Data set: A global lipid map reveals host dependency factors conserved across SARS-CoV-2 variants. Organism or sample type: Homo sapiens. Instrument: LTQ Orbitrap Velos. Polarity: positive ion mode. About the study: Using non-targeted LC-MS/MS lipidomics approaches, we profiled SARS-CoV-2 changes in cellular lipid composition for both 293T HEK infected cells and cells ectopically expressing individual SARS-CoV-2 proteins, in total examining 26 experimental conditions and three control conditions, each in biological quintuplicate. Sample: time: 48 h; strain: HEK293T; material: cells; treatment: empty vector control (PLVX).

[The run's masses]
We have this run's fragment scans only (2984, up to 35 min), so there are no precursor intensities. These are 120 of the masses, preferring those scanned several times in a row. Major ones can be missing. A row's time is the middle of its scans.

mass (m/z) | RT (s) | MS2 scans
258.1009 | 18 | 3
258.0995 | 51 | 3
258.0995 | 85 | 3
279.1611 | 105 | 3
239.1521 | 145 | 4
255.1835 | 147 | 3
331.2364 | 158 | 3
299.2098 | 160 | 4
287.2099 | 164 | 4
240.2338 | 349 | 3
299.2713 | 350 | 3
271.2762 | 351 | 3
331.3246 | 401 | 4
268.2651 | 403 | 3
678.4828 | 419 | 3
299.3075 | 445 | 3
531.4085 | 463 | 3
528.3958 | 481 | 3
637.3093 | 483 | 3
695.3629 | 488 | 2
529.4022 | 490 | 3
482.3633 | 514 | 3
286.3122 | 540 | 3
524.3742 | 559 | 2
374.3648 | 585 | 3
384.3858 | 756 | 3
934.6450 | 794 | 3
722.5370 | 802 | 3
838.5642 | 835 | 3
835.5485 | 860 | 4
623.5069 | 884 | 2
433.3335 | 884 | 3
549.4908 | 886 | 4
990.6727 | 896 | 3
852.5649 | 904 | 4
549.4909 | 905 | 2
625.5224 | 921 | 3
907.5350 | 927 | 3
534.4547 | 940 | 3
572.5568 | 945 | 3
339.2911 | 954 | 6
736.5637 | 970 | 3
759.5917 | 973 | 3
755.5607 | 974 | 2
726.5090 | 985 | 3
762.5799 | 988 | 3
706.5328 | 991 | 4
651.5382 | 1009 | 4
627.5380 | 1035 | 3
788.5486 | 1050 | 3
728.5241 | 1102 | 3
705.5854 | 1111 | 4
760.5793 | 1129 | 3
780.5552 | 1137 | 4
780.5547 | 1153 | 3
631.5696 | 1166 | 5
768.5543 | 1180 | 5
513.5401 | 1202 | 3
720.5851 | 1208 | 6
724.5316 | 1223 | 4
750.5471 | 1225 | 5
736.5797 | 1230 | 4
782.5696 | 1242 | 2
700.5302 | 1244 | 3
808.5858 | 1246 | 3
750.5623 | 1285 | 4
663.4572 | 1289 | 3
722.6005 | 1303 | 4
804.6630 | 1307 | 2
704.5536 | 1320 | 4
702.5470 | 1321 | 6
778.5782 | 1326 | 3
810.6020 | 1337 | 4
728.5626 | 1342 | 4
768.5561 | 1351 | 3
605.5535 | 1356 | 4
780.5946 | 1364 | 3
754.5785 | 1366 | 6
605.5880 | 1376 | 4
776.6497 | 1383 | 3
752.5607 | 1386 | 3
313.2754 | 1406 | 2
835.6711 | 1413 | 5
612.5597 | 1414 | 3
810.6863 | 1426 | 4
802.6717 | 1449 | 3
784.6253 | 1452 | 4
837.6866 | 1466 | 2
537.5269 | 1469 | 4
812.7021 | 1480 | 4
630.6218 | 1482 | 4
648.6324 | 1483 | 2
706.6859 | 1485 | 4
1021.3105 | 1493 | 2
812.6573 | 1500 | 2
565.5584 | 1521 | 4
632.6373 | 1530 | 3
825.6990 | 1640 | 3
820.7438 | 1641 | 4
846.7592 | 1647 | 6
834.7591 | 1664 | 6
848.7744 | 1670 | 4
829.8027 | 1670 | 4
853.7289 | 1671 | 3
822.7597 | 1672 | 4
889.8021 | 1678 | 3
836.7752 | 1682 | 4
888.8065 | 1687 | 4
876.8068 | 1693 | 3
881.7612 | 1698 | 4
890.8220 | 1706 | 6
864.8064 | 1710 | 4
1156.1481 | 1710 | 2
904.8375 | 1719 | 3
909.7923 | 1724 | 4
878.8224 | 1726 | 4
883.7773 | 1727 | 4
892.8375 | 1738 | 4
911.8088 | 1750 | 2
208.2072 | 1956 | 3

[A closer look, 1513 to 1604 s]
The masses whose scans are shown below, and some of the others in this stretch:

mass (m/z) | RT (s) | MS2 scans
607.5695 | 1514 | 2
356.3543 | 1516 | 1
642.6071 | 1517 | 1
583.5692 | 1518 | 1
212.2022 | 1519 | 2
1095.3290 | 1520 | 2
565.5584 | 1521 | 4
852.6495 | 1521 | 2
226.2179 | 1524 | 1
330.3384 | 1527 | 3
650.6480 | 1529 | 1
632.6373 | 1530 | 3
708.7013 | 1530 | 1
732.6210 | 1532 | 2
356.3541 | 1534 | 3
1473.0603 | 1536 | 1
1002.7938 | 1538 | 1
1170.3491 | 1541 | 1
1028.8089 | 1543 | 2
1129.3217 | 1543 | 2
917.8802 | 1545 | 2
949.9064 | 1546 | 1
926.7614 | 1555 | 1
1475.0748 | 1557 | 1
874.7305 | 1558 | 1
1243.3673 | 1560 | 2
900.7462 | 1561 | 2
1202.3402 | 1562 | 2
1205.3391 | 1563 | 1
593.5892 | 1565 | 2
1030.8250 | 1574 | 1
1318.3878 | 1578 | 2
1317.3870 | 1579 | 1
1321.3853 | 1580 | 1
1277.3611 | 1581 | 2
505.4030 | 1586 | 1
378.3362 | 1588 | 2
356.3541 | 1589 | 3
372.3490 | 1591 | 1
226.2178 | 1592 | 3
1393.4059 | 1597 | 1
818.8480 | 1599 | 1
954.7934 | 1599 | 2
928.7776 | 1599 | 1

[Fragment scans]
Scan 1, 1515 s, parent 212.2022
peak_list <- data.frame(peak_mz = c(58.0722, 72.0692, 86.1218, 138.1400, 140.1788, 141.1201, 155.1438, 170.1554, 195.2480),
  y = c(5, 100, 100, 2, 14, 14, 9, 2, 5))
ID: Best ion formula, uncertain: C13H26NO+. A better scan would help confirm this. Much of the strong signal is not assigned to this ion.

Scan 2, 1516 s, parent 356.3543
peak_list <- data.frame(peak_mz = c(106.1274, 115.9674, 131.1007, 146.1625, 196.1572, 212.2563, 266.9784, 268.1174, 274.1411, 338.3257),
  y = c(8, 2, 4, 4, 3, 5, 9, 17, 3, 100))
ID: The ion is C22H46NO2+. Much of the strong signal is not assigned to this ion.

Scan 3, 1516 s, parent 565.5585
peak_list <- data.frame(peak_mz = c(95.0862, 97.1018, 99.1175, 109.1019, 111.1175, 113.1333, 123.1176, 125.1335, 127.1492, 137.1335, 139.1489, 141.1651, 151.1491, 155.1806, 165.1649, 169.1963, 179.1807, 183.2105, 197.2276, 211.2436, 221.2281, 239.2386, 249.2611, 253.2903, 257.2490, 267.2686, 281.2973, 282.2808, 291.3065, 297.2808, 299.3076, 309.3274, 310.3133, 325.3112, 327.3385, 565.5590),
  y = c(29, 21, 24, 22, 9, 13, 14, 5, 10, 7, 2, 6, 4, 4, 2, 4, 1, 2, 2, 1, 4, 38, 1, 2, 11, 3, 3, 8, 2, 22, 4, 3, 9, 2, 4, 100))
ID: Candidate ion formulas, none certain: C37H73O3+, score 0.84. Top candidate: [M+H]+ of C37H72O3. If C37H73O3+: assigned ions: 325.3112 C21H41O2+, 297.2808 C19H37O2+, 291.3065 C21H39+, 257.2490 C16H33O2+, 253.2903 C18H37+, 239.2386 C16H31O+, 221.2281 C16H29+, 197.2276 C14H29+, 169.1963 C12H25+, 165.1649 C12H21+, 155.1806 C11H23+, 151.1491 C11H19+, 141.1651 C10H21+, 139.1489 C10H19+, 137.1335 C10H17+, 127.1492 C9H19+, 125.1335 C9H17+, 123.1176 C9H15+, 113.1333 C8H17+, 111.1175 C8H15+, 109.1019 C8H13+, 99.1175 C7H15+, 97.1018 C7H13+, 95.0862 C7H11+. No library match.

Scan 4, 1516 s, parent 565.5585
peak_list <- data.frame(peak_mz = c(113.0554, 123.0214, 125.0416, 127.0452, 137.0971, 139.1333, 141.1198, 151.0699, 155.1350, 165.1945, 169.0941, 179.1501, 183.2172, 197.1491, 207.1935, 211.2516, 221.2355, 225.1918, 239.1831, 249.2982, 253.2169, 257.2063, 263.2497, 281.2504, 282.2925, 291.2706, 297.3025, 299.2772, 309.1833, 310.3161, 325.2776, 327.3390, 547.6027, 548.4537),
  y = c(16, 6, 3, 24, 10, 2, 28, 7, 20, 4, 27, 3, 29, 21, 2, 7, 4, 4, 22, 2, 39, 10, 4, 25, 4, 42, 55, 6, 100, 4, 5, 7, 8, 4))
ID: Best ion formula, uncertain: C37H73O3+. This ion alone may not settle the call. Much of the strong signal is not assigned to this ion.

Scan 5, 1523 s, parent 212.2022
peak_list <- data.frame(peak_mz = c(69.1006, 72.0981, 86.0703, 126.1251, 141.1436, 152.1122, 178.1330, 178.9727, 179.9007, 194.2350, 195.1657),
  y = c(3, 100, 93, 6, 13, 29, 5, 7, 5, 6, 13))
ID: Best ion formula, uncertain: C13H26NO+. A better scan would help confirm this. Much of the strong signal is not assigned to this ion.

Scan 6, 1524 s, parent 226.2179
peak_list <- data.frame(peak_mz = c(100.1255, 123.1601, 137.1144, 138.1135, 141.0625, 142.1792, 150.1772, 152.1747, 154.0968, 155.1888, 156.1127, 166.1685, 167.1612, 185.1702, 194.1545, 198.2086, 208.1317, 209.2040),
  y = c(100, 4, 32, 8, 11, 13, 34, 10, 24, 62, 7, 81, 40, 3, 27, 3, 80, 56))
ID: Best ion formula, uncertain: C14H28NO+. Much of the strong signal is not assigned to this ion.

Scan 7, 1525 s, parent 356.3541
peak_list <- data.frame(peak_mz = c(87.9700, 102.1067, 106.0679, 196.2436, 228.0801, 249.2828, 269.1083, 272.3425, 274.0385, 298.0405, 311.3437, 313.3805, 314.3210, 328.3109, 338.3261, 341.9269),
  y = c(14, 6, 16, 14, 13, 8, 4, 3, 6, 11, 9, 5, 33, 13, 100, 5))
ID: The ion is C22H46NO2+. Much of the strong signal is not assigned to this ion.

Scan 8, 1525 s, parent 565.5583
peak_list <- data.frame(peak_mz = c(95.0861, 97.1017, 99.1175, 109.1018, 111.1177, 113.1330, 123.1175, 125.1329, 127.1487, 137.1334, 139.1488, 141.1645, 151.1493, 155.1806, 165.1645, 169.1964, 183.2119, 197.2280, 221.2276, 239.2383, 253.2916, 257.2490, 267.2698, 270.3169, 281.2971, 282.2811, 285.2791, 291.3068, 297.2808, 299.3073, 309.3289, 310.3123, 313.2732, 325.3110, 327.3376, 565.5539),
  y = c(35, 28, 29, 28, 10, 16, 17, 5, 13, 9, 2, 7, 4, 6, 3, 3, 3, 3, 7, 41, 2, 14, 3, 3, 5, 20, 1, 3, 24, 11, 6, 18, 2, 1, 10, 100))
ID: Candidate ion formulas, none certain: C37H73O3+, score 0.61. Top candidate: [M+H]+ of C37H72O3. If C37H73O3+: assigned ions: 297.2808 C19H37O2+, 291.3068 C21H39+, 267.2698 C18H35O+, 257.2490 C16H33O2+, 239.2383 C16H31O+, 221.2276 C16H29+, 197.2280 C14H29+, 183.2119 C13H27+, 169.1964 C12H25+, 165.1645 C12H21+, 155.1806 C11H23+, 151.1493 C11H19+, 141.1645 C10H21+, 139.1488 C10H19+, 137.1334 C10H17+, 127.1487 C9H19+, 125.1329 C9H17+, 123.1175 C9H15+, 113.1330 C8H17+, 111.1177 C8H15+, 109.1018 C8H13+, 99.1175 C7H15+, 97.1017 C7H13+, 95.0861 C7H11+. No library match.

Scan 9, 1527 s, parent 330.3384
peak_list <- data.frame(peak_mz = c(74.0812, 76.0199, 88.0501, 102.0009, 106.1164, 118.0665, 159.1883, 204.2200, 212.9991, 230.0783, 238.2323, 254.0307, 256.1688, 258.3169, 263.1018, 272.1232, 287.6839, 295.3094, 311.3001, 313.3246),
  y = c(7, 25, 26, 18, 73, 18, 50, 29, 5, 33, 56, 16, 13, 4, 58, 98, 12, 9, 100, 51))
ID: Best ion formula, uncertain: C20H44NO2+. Much of the strong signal is not assigned to this ion.

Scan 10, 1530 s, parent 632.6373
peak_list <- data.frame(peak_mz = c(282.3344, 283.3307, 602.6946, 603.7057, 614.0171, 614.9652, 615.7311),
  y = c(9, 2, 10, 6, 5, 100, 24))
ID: The ion is C42H82NO2+. A better scan would help confirm this. Much of the strong signal is not assigned to this ion.

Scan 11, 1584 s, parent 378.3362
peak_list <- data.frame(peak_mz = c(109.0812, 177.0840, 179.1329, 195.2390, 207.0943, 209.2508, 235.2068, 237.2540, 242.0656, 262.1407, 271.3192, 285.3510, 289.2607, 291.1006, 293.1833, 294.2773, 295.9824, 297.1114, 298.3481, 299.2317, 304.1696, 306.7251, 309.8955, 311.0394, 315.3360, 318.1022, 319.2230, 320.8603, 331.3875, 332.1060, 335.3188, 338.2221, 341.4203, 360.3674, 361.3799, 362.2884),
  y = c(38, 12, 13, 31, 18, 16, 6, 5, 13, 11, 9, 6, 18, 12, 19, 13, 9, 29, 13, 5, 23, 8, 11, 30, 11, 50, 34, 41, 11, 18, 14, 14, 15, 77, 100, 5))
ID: The ion is C22H45NNaO2+. This ion alone may not settle the call. Much of the strong signal is not assigned to this ion.

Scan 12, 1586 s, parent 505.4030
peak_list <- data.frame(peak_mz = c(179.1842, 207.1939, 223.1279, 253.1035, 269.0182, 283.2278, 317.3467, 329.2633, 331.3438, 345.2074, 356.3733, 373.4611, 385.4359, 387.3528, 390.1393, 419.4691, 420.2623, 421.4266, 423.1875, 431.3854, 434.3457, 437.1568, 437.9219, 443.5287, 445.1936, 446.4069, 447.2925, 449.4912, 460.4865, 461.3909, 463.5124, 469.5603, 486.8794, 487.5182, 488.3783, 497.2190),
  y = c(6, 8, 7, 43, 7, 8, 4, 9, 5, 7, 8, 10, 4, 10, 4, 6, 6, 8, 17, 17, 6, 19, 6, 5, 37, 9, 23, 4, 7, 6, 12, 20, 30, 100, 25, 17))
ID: Best ion formula, uncertain: C30H53N2O4+. A better scan would help confirm this. Much of the strong signal is not assigned to this ion.

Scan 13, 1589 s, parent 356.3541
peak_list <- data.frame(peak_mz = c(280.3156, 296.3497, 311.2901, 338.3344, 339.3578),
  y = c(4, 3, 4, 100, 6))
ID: Best ion formula, uncertain: C22H46NO2+. Much of the strong signal is not assigned to this ion.

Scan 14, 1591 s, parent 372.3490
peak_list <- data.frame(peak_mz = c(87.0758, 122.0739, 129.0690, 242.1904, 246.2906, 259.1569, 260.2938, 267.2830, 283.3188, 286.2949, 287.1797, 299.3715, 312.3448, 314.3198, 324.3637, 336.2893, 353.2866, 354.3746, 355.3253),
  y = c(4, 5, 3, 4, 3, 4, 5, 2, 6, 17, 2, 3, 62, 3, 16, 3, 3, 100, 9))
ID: Best ion formula, uncertain: C22H46NO3+. Much of the strong signal is not assigned to this ion.

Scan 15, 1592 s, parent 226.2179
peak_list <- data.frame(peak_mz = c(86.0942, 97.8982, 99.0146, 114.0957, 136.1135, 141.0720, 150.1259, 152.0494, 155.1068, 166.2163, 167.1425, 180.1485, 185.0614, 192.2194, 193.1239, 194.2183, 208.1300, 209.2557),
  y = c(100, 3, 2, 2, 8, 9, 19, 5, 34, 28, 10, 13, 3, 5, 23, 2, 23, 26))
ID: The ion is C14H28NO+. A better scan would help confirm this. Much of the strong signal is not assigned to this ion.

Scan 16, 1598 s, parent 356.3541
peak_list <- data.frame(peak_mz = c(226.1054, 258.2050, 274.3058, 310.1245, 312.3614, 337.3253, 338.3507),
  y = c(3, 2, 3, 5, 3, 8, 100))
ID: Best ion formula, uncertain: C22H46NO2+. Much of the strong signal is not assigned to this ion.

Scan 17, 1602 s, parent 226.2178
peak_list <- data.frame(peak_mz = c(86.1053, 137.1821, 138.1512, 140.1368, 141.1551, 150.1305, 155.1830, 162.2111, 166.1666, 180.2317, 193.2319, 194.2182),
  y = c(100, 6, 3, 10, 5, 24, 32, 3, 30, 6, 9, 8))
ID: Best ion formula, uncertain: C14H28NO+. A better scan would help confirm this. Much of the strong signal is not assigned to this ion.

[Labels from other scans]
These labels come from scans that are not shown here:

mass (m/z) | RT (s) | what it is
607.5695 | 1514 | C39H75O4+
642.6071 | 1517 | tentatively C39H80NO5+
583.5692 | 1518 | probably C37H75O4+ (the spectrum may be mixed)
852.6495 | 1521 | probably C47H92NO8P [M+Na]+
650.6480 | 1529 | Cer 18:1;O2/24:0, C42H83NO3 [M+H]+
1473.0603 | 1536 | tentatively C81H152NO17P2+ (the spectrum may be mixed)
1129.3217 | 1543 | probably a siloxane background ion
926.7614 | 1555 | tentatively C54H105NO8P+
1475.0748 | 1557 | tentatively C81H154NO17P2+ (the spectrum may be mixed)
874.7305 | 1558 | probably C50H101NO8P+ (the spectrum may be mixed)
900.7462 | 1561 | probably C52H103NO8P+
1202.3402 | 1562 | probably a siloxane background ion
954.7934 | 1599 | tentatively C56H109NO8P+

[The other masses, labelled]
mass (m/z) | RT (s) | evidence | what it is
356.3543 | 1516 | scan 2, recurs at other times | probably C22H46NO2+ (the spectrum may be mixed) (perhaps background, or a peak's tail)
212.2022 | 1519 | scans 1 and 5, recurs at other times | tentatively C13H26NO+ (the spectrum may be mixed) (perhaps background, or a peak's tail)
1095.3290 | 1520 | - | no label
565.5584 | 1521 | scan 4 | tentatively C37H73O3+ (the spectrum may be mixed)
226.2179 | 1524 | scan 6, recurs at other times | tentatively C14H28NO+ (the spectrum may be mixed) (perhaps background, or a peak's tail)
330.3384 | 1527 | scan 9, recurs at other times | tentatively C20H44NO2+ (the spectrum may be mixed) (perhaps background, or a peak's tail)
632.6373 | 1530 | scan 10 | probably C42H82NO2+ (the spectrum may be mixed)
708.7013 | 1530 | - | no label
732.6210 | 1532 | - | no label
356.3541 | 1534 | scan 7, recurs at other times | probably C22H46NO2+ (the spectrum may be mixed) (perhaps background, or a peak's tail)
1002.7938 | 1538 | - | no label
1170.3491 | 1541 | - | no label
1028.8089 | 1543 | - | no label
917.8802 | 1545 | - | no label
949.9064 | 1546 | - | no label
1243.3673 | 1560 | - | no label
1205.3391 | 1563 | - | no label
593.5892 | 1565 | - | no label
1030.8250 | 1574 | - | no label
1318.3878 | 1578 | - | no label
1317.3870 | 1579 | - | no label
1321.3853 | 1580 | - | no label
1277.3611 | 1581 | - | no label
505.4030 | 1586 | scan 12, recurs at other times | tentatively C30H53N2O4+ (the spectrum may be mixed) (perhaps background, or a peak's tail)
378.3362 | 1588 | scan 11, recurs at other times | probably C22H45NNaO2+ (the spectrum may be mixed) (perhaps background, or a peak's tail)
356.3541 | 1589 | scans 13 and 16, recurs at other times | tentatively C22H46NO2+ (the spectrum may be mixed) (perhaps background, or a peak's tail)
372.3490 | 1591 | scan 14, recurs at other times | tentatively C22H46NO3+ (the spectrum may be mixed) (perhaps background, or a peak's tail)
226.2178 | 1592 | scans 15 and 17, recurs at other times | probably C14H28NO+ (the spectrum may be mixed) (perhaps background, or a peak's tail)
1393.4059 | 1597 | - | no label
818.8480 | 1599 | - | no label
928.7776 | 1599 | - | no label